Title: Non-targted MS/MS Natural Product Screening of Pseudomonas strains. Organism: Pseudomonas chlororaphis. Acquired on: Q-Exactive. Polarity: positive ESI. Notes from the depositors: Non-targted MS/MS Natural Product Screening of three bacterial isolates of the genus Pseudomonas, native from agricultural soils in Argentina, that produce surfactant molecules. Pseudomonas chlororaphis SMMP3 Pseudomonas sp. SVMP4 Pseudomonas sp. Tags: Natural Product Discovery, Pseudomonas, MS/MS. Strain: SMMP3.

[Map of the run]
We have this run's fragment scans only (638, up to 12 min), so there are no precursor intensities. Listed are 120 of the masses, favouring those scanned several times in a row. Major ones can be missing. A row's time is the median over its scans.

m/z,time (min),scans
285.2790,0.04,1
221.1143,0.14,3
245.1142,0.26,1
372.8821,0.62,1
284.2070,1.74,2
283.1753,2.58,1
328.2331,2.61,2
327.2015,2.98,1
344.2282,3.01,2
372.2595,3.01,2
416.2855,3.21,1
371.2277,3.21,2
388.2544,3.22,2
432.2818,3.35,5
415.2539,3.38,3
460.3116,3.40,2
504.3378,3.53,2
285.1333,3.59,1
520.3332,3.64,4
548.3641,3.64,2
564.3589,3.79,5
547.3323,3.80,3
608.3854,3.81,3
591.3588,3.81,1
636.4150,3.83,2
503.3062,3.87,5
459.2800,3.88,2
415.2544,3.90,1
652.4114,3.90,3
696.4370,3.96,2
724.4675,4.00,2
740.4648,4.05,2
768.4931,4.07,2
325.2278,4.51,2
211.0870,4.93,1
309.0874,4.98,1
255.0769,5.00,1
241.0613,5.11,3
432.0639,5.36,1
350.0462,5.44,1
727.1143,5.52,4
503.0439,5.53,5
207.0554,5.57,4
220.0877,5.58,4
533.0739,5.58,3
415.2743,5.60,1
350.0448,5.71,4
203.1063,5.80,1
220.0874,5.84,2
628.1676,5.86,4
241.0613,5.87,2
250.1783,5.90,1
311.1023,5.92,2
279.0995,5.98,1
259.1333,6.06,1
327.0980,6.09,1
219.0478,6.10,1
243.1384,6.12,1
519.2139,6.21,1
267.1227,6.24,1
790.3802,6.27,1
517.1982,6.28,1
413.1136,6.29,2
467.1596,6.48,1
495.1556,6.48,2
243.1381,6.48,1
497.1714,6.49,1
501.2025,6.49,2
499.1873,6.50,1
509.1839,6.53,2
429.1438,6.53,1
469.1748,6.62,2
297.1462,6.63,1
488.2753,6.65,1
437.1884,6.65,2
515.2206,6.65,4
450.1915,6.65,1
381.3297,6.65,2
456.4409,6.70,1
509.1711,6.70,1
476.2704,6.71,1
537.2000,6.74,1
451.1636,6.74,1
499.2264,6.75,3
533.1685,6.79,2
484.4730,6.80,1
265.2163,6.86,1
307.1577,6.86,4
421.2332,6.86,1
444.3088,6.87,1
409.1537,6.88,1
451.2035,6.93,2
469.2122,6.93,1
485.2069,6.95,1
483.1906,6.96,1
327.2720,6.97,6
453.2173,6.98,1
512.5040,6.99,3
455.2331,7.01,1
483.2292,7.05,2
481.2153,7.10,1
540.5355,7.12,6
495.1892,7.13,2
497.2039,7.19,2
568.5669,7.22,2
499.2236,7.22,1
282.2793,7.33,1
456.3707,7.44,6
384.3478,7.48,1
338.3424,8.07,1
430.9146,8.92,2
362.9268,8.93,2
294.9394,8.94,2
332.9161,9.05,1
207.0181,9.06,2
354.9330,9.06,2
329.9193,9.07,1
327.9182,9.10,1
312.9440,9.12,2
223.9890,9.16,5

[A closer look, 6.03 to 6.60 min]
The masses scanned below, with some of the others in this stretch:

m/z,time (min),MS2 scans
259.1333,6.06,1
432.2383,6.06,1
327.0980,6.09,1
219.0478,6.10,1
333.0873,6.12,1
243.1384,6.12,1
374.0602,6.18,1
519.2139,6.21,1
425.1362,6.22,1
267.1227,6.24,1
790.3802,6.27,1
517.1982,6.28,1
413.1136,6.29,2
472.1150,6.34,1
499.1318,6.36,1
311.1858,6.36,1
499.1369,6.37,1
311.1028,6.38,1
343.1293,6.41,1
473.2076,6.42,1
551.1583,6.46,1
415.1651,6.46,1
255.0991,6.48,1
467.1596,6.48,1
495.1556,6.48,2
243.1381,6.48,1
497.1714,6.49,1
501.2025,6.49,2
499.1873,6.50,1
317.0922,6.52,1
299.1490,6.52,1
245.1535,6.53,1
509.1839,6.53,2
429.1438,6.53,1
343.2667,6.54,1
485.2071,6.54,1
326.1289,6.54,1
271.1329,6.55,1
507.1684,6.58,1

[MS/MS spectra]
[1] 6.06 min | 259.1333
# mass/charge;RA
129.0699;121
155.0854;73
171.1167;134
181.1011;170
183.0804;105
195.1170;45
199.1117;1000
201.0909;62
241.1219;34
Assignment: C16H19O3+; most likely C16H18O3 as [M+H]+. No structure assigned.
Annotated peaks: 129.0699: C10H9+ loss of C6H10O3; 155.0854: C12H11+ loss of C4H8O3; 171.1167: C13H15+ loss of C3H4O3; 181.1011: C14H13+ loss of C2H6O3; 183.0804: C13H11O+ loss of C3H8O2; 195.1170: C15H15+ loss of CH2O2 + H2O; 199.1117: C14H15O+ loss of C2H4O2; 201.0909: C13H13O2+ loss of C3H6O

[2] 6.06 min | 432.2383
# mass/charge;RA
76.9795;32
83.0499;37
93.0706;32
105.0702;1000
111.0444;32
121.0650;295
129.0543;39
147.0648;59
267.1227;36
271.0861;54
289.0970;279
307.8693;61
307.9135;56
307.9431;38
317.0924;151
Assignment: Best ion formula, uncertain: C24H34NO6+.
Annotated peaks: 105.0702: C8H9+; 121.0650: C8H9O+; 147.0648: C6H11O4+

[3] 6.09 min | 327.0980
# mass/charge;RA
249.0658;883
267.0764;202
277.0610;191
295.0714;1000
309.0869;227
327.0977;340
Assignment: C17H15N2O5+; most likely C17H14N2O5 as [M+H]+. No structure assigned.
Annotated peaks: 249.0658: C15H9N2O2+ loss of C2H6O3; 267.0764: C15H11N2O3+ loss of C2H4O2; 277.0610: C16H9N2O3+; 295.0714: C16H11N2O4+ loss of CH4O; 309.0869: C17H13N2O4+ loss of H2O; 327.0977: C17H15N2O5+ (precursor)

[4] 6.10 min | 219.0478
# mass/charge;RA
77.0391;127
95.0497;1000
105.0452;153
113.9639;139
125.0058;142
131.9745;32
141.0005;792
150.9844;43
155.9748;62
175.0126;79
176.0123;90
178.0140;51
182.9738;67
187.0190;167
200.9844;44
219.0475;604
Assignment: Tentatively Diphenylsulfone, O=S(=O)(c1ccccc1)c1ccccc1 (C12H10O2S, [M+H]+). This spectrum alone may not be enough to confirm it.
Annotated peaks: 77.0391: C6H5+ loss of C6H6O2S; 95.0497: C6H7O+ loss of C6H4OS; 125.0058: C6H5OS+ loss of C6H6O; 141.0005: C6H5O2S+ loss of C6H6; 219.0475: C12H11O2S+ (precursor)
Candidates for C12H10O2S [M+H]+, with the chance of each: Diphenylsulfone, O=S(=O)(c1ccccc1)c1ccccc1 51%; none of these 49%

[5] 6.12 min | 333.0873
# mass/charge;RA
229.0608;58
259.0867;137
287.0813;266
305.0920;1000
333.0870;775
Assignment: C19H13N2O4+; most likely C19H12N2O4 as [M+H]+. No structure assigned. Likely class: Harmala alkaloids.
Annotated peaks: 229.0608: C12H9N2O3+ loss of C7H4O; 259.0867: C17H11N2O+ loss of C2H2O3; 305.0920: C18H13N2O3+ loss of CO; 333.0870: C19H13N2O4+ (precursor)
Candidates for C19H12N2O4 [M+H]+, with the chance of each: O=C(O)c1cc2c([nH]c3ccccc32)c(C(=O)c2ccc(O)cc2)n1 (in silico) 18%; none of these 82%

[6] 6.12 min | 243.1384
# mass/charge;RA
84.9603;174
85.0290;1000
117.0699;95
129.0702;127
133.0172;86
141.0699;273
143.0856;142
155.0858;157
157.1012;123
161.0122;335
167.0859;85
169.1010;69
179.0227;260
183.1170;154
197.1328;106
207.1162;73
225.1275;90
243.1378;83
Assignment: The ion is C16H19O2+.
Annotated peaks: 85.0290: C4H5O2+ loss of C12H14; 117.0699: C9H9+ loss of C7H10O2; 129.0702: C10H9+ loss of C6H10O2; 141.0699: C11H9+ loss of C5H10O2; 143.0856: C11H11+ loss of C5H8O2; 155.0858: C12H11+ loss of C4H8O2; 157.1012: C12H13+ loss of C4H6O2; 167.0859: C13H11+ loss of C3H8O2; 169.1010: C13H13+ loss of C3H6O2; 183.1170: C14H15+ loss of C2H4O2; 197.1328: C15H17+ loss of CH2O2; 225.1275: C16H17O+ loss of H2O; 243.1378: C16H19O2+ (precursor)

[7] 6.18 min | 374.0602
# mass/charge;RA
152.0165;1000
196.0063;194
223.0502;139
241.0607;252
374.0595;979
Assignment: Ranked ion formulas (unconfirmed): C20H12N3O3S+, score 0.44.

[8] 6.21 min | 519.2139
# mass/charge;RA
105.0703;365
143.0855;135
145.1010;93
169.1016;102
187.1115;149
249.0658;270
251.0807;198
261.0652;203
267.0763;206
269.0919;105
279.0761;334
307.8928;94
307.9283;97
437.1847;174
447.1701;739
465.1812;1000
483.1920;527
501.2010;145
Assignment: No confident match or formula.

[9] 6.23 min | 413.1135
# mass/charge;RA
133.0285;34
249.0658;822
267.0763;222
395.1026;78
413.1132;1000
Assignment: C24H17N2O5+; most likely C24H16N2O5 as [M+H]+. No structure assigned.
Annotated peaks: 133.0285: C8H5O2+; 249.0658: C15H9N2O2+ loss of C9H8O3; 267.0763: C15H11N2O3+ loss of C9H6O2; 395.1026: C24H15N2O4+ loss of H2O; 413.1132: C24H17N2O5+ (precursor)

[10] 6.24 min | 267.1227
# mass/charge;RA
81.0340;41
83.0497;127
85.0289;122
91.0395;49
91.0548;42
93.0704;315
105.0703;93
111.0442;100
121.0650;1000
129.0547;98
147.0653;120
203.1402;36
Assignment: The ion is C14H19O5+.
Annotated peaks: 81.0340: C5H5O+ loss of C9H14O4; 83.0497: C5H7O+ loss of C9H12O4; 85.0289: C4H5O2+ loss of C10H14O3; 91.0395: C3H7O3+ loss of C11H12O2; 91.0548: C7H7+ loss of C7H12O5; 93.0704: C7H9+ loss of C7H10O5; 105.0703: C8H9+ loss of C6H10O5; 111.0442: C6H7O2+ loss of C8H12O3; 121.0650: C8H9O+ loss of C6H10O4; 129.0547: C6H9O3+ loss of C8H10O2; 147.0653: C6H11O4+ loss of C8H8O
Candidates for C14H20O6 [M+H-H2O]+, with the chance of each: Cc1ccc(C2OC(CO)C(O)C(C(O)CO)O2)cc1 6%; Cc1ccc(C2OCC(O)C(C(O)C(O)CO)O2)cc1 6%; none of these 88%

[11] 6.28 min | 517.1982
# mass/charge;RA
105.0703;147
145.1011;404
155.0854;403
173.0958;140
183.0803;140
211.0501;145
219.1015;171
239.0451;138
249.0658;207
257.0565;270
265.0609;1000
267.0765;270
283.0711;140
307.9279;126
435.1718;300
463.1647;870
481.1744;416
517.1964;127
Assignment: Unassigned.

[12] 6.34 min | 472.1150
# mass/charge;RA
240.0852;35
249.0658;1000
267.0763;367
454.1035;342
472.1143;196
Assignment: Ranked ion formulas (unconfirmed): C21H24NNaO8P+, score 0.10.

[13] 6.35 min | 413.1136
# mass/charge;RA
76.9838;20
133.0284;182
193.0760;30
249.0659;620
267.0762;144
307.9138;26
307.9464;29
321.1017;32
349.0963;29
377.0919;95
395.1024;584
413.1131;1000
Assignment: C24H17N2O5+; most likely C24H16N2O5 as [M+H]+. No structure assigned.
Annotated peaks: 133.0284: C8H5O2+; 193.0760: C13H9N2+; 249.0659: C15H9N2O2+ loss of C9H8O3; 377.0919: C24H13N2O3+ loss of 2 H2O; 413.1131: C24H17N2O5+ (precursor)

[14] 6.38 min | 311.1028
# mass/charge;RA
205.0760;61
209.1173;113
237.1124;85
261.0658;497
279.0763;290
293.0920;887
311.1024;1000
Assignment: C17H15N2O4+; most likely C17H14N2O4 as [M+H]+. No structure assigned.
Annotated peaks: 205.0760: C14H9N2+ loss of C3H6O4; 261.0658: C16H9N2O2+; 279.0763: C16H11N2O3+ loss of CH4O; 293.0920: C17H13N2O3+ loss of H2O; 311.1024: C17H15N2O4+ (precursor)
Candidates for C17H14N2O4 [M+H]+, with the chance of each: COC(=O)C(C)c1cccc2nc3c(C(=O)O)cccc3nc12 (in silico) 14%; COc1cc(C=Cc2nc3c(C(=O)O)cccc3[nH]2)ccc1O 10%; none of these 76%

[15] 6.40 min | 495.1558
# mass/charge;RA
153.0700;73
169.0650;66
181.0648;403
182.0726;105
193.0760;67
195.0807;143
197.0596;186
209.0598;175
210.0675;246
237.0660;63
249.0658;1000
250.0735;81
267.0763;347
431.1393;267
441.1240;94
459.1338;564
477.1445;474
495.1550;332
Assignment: C29H23N2O6+; most likely C29H22N2O6 as [M+H]+. No structure assigned.
Annotated peaks: 153.0700: C12H9+; 169.0650: C12H9O+; 181.0648: C13H9O+; 182.0726: C13H10O+•; 193.0760: C13H9N2+; 195.0807: C14H11O+; 197.0596: C13H9O2+; 209.0598: C14H9O2+; 210.0675: C14H10O2+•; 237.0660: C14H9N2O2+; 249.0658: C15H9N2O2+; 431.1393: C28H19N2O3+ loss of CH2O2 + H2O; 441.1240: C29H17N2O3+ loss of 3 H2O; 459.1338: C29H19N2O4+ loss of 2 H2O; 477.1445: C29H21N2O5+ loss of H2O; 495.1550: C29H23N2O6+ (precursor)

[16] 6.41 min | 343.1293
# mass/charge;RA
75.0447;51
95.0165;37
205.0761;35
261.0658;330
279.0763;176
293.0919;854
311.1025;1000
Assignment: Best ion formula, uncertain: C18H19N2O5+.
Annotated peaks: 75.0447: C3H7O2+; 261.0658: C16H9N2O2+; 293.0919: C17H13N2O3+

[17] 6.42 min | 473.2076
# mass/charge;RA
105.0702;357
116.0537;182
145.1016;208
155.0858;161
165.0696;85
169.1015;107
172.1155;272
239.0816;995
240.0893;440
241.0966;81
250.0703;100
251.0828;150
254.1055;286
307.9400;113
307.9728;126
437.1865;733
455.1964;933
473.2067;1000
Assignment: C28H29N2O5+; most likely C28H28N2O5 as [M+H]+. No structure assigned.
Annotated peaks: 105.0702: C8H9+; 145.1016: C11H13+; 155.0858: C12H11+; 165.0696: C13H9+; 169.1015: C13H13+; 239.0816: C14H11N2O2+; 240.0893: C14H12N2O2+•; 251.0828: C15H11N2O2+; 254.1055: C15H14N2O2+•; 437.1865: C28H25N2O3+ loss of 2 H2O; 455.1964: C28H27N2O4+ loss of H2O; 473.2067: C28H29N2O5+ (precursor)

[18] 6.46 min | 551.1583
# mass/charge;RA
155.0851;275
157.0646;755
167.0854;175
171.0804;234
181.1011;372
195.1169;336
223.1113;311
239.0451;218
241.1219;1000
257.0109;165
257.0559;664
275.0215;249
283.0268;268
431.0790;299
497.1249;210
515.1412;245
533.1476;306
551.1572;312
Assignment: Losses from the precursor: H2O to 533.1476.

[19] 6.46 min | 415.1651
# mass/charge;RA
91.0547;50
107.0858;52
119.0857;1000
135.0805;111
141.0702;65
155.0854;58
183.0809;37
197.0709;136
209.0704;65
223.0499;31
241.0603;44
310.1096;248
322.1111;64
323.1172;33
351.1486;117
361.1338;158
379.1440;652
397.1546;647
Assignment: Ranked ion formulas (unconfirmed): C17H27N4O6S+, score 0.32. Losses from the precursor: H2O to 397.1546, 2 H2O to 379.1440, 3 H2O to 361.1338.

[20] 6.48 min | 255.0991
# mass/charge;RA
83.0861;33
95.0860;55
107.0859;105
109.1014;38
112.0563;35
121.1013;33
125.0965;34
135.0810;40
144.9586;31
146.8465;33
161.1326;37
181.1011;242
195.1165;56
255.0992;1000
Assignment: Unassigned.

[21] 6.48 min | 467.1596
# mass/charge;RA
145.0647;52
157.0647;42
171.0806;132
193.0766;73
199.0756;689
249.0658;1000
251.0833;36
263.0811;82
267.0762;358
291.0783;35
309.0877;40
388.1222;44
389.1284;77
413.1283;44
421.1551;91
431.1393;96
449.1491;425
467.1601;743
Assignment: Ranked ion formulas (unconfirmed): C20H27N4O7S+, score 0.33. Losses from the precursor: H2O to 449.1491.

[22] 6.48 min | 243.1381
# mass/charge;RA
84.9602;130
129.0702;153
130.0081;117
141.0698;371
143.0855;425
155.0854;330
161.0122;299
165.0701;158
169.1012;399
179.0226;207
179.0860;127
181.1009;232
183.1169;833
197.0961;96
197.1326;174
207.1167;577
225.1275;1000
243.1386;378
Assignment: The ion is C16H19O2+.
Annotated peaks: 129.0702: C10H9+ loss of C6H10O2; 141.0698: C11H9+ loss of C5H10O2; 143.0855: C11H11+ loss of C5H8O2; 155.0854: C12H11+ loss of C4H8O2; 165.0701: C13H9+; 169.1012: C13H13+ loss of C3H6O2; 179.0860: C14H11+; 181.1009: C14H13+ loss of C2H6O2; 183.1169: C14H15+ loss of C2H4O2; 197.0961: C14H13O+ loss of C2H6O; 197.1326: C15H17+ loss of CH2O2; 207.1167: C16H15+ loss of 2 H2O; 225.1275: C16H17O+ loss of H2O; 243.1386: C16H19O2+ (precursor)

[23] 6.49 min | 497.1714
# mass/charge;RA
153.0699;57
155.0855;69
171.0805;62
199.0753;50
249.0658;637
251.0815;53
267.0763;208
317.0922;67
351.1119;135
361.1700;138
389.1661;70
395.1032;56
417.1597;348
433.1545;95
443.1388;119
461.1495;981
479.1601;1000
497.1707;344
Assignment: Best ion formula, uncertain: C29H25N2O6+.
Annotated peaks: 153.0699: C12H9+; 155.0855: C12H11+; 171.0805: C12H11O+; 199.0753: C13H11O2+; 249.0658: C15H9N2O2+; 251.0815: C15H11N2O2+; 317.0922: C19H13N2O3+ loss of C10H12O3; 351.1119: C20H17NO5+•; 361.1700: C26H21N2+ loss of C3H4O6; 389.1661: C27H21N2O+ loss of C2H4O5; 395.1032: C24H15N2O4+ loss of C5H10O2; 417.1597: C28H21N2O2+ loss of CH4O4; 433.1545: C28H21N2O3+ loss of CH2O2 + H2O; 443.1388: C26H21NO6+•; 461.1495: C29H21N2O4+ loss of 2 H2O; 479.1601: C29H23N2O5+ loss of H2O; 497.1707: C29H25N2O6+ (precursor)

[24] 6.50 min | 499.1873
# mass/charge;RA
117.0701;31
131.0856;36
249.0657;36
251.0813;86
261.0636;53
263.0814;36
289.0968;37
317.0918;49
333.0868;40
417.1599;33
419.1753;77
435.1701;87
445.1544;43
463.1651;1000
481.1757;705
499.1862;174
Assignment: C29H27N2O6+; most likely C29H26N2O6 as [M+H]+. No structure assigned.
Annotated peaks: 419.1753: C28H23N2O2+ loss of CH4O4; 463.1651: C29H23N2O4+ loss of 2 H2O; 481.1757: C29H25N2O5+ loss of H2O; 499.1862: C29H27N2O6+ (precursor)

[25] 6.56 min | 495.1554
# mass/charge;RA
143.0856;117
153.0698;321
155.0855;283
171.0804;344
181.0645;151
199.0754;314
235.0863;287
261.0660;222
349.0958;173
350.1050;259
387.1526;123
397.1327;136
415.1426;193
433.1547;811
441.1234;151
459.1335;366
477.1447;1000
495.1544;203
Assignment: C29H23N2O6+; most likely C29H22N2O6 as [M+H]+. No structure assigned.
Annotated peaks: 143.0856: C11H11+; 153.0698: C12H9+; 155.0855: C12H11+; 171.0804: C12H11O+; 181.0645: C13H9O+; 199.0754: C13H11O2+; 261.0660: C16H9N2O2+; 349.0958: C20H15NO5+•; 350.1050: C23H14N2O2+•; 397.1327: C25H19NO4+•; 415.1426: C25H21NO5+•; 433.1547: C28H21N2O3+ loss of CH2O3; 441.1234: C29H17N2O3+ loss of 3 H2O; 477.1447: C29H21N2O5+ loss of H2O; 495.1544: C29H23N2O6+ (precursor)
Candidates for C29H22N2O6 [M+H]+, with the chance of each: COc1ccc(-n2cc(-c3ccc(C(=O)O)c(CO)c3)c3cc(-c4ccc(C(=O)O)cc4)cnc32)cc1 21%; none of these 79%

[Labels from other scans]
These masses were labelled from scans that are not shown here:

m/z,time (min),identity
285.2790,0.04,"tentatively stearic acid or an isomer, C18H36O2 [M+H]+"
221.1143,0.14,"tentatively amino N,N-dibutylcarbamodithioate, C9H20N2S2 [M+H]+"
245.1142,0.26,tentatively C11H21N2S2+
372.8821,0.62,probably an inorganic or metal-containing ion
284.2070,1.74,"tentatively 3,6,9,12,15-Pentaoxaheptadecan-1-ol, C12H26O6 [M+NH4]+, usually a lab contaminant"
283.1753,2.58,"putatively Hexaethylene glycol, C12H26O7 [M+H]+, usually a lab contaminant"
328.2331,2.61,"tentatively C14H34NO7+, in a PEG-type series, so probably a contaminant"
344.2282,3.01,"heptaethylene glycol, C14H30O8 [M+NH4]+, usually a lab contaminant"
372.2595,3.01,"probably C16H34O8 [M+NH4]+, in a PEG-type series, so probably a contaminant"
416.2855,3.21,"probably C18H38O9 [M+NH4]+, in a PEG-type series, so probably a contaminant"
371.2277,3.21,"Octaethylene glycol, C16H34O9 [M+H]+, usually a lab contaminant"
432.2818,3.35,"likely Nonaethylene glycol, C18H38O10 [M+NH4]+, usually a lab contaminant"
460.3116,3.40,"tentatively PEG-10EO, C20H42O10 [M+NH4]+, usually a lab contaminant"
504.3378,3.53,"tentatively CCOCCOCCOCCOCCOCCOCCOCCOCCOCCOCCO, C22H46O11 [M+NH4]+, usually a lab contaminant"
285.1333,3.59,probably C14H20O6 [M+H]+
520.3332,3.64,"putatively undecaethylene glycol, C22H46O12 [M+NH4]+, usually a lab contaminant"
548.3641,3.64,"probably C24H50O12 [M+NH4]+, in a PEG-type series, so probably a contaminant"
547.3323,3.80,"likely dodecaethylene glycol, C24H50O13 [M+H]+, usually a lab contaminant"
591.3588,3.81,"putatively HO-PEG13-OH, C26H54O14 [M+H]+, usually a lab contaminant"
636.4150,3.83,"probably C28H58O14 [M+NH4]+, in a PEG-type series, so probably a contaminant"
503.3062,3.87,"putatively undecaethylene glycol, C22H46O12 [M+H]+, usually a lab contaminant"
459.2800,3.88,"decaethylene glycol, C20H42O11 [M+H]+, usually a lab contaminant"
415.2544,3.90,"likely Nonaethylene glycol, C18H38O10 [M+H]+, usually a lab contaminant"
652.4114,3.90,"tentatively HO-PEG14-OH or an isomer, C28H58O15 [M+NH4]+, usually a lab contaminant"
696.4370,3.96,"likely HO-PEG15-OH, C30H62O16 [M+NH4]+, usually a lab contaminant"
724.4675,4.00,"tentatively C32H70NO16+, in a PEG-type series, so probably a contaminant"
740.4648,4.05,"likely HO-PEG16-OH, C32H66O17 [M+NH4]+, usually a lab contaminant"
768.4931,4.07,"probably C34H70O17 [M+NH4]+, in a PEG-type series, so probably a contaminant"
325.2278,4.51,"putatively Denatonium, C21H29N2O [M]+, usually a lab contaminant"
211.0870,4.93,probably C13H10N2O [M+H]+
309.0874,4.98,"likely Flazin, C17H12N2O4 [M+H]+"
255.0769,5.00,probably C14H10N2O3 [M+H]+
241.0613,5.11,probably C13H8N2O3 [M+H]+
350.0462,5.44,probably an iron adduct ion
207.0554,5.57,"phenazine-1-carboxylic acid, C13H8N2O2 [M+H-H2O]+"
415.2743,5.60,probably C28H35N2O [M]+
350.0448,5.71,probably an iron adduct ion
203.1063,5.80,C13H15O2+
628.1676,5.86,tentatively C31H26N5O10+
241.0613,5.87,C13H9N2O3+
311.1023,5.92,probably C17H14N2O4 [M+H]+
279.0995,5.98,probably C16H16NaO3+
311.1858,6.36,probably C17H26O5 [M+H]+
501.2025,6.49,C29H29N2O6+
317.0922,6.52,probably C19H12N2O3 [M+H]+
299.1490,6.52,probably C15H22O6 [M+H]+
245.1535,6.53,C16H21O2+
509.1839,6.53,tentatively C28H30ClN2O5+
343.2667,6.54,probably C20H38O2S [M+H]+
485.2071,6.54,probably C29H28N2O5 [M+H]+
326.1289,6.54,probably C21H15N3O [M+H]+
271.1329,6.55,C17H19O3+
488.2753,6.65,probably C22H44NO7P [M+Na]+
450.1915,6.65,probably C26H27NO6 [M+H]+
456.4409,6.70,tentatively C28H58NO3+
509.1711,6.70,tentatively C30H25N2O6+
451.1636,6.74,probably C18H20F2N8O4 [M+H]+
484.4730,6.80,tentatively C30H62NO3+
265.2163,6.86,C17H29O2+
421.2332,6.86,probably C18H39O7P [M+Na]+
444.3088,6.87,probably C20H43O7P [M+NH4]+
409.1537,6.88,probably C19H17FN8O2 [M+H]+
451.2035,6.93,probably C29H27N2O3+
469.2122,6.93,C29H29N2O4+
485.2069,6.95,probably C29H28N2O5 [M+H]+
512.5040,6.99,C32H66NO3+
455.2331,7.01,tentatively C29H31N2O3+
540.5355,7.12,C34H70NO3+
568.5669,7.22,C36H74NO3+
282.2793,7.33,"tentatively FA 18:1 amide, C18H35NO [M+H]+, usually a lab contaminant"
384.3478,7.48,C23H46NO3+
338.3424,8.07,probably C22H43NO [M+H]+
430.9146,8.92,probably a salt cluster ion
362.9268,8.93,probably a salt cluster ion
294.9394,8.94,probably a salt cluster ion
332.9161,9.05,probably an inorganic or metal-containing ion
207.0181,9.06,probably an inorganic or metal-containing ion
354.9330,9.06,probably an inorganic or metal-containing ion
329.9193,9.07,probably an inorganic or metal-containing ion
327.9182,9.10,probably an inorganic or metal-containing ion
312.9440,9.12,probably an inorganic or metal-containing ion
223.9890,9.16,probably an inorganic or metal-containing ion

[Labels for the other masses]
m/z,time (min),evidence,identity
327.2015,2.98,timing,"probably [M+H]+ of the molecule that gives 344.2282 (heptaethylene glycol), usually a lab contaminant"
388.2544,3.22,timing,"probably [M+NH4]+ of the molecule that gives 371.2277 (Octaethylene glycol), usually a lab contaminant"
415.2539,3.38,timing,"probably [M+H]+ of the molecule that gives 432.2818 (likely Nonaethylene glycol), usually a lab contaminant"
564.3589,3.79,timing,"probably [M+NH4]+ of the molecule that gives 547.3323 (likely dodecaethylene glycol), usually a lab contaminant"
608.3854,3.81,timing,"probably [M+NH4]+ of the molecule that gives 591.3588 (putatively HO-PEG13-OH), usually a lab contaminant"
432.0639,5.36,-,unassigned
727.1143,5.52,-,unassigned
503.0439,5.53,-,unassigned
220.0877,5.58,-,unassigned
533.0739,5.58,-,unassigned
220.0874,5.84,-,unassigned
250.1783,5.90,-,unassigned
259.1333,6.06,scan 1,probably C16H18O3 [M+H]+
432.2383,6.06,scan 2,tentatively C24H34NO6+
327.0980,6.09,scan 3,probably C17H14N2O5 [M+H]+
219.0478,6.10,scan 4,"tentatively Diphenylsulfone, C12H10O2S [M+H]+, usually a lab contaminant"
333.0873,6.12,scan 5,probably C19H12N2O4 [M+H]+
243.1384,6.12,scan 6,C16H19O2+
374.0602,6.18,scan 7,unassigned
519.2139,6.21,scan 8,unassigned
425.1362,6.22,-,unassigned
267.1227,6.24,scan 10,C14H19O5+
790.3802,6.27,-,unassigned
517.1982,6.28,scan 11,unassigned
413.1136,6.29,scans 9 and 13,probably C24H16N2O5 [M+H]+
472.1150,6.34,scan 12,unassigned
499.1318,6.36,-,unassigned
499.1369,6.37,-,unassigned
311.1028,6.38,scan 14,probably C17H14N2O4 [M+H]+
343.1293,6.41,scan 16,tentatively C18H19N2O5+
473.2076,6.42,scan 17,probably C28H28N2O5 [M+H]+
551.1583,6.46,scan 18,unassigned
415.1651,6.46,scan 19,unassigned
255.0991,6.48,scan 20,unassigned
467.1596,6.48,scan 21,unassigned
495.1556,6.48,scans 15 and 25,probably C29H22N2O6 [M+H]+
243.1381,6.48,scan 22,C16H19O2+
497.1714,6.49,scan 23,tentatively C29H25N2O6+
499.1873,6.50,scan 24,probably C29H26N2O6 [M+H]+
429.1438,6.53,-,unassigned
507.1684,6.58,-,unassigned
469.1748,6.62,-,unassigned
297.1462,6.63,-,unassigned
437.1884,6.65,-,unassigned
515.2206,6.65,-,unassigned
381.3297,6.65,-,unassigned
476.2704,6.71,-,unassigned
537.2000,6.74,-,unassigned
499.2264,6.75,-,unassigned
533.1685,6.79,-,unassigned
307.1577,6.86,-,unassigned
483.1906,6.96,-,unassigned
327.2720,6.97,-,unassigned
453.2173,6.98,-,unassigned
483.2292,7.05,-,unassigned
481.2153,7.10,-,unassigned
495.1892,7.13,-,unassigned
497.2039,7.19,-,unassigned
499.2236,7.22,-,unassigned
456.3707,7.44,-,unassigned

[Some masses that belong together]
- At 3.01 min, 2 masses probably come from one molecule, heptaethylene glycol (C14H30O8), usually a lab contaminant: 344.2282 [M+NH4]+ and 327.2015 [M+H]+.
- At 3.21 min, 2 masses probably come from one molecule, Octaethylene glycol (C16H34O9), usually a lab contaminant: 371.2277 [M+H]+ and 388.2544 [M+NH4]+.
- At 3.35 min, 2 masses probably come from one molecule, likely Nonaethylene glycol (C18H38O10), usually a lab contaminant: 432.2818 [M+NH4]+ and 415.2539 [M+H]+.
- At 3.80 min, 2 masses probably come from one molecule, likely dodecaethylene glycol (C24H50O13), usually a lab contaminant: 547.3323 [M+H]+ and 564.3589 [M+NH4]+.
- At 3.81 min, 2 masses probably come from one molecule, putatively HO-PEG13-OH (C26H54O14), usually a lab contaminant: 591.3588 [M+H]+ and 608.3854 [M+NH4]+.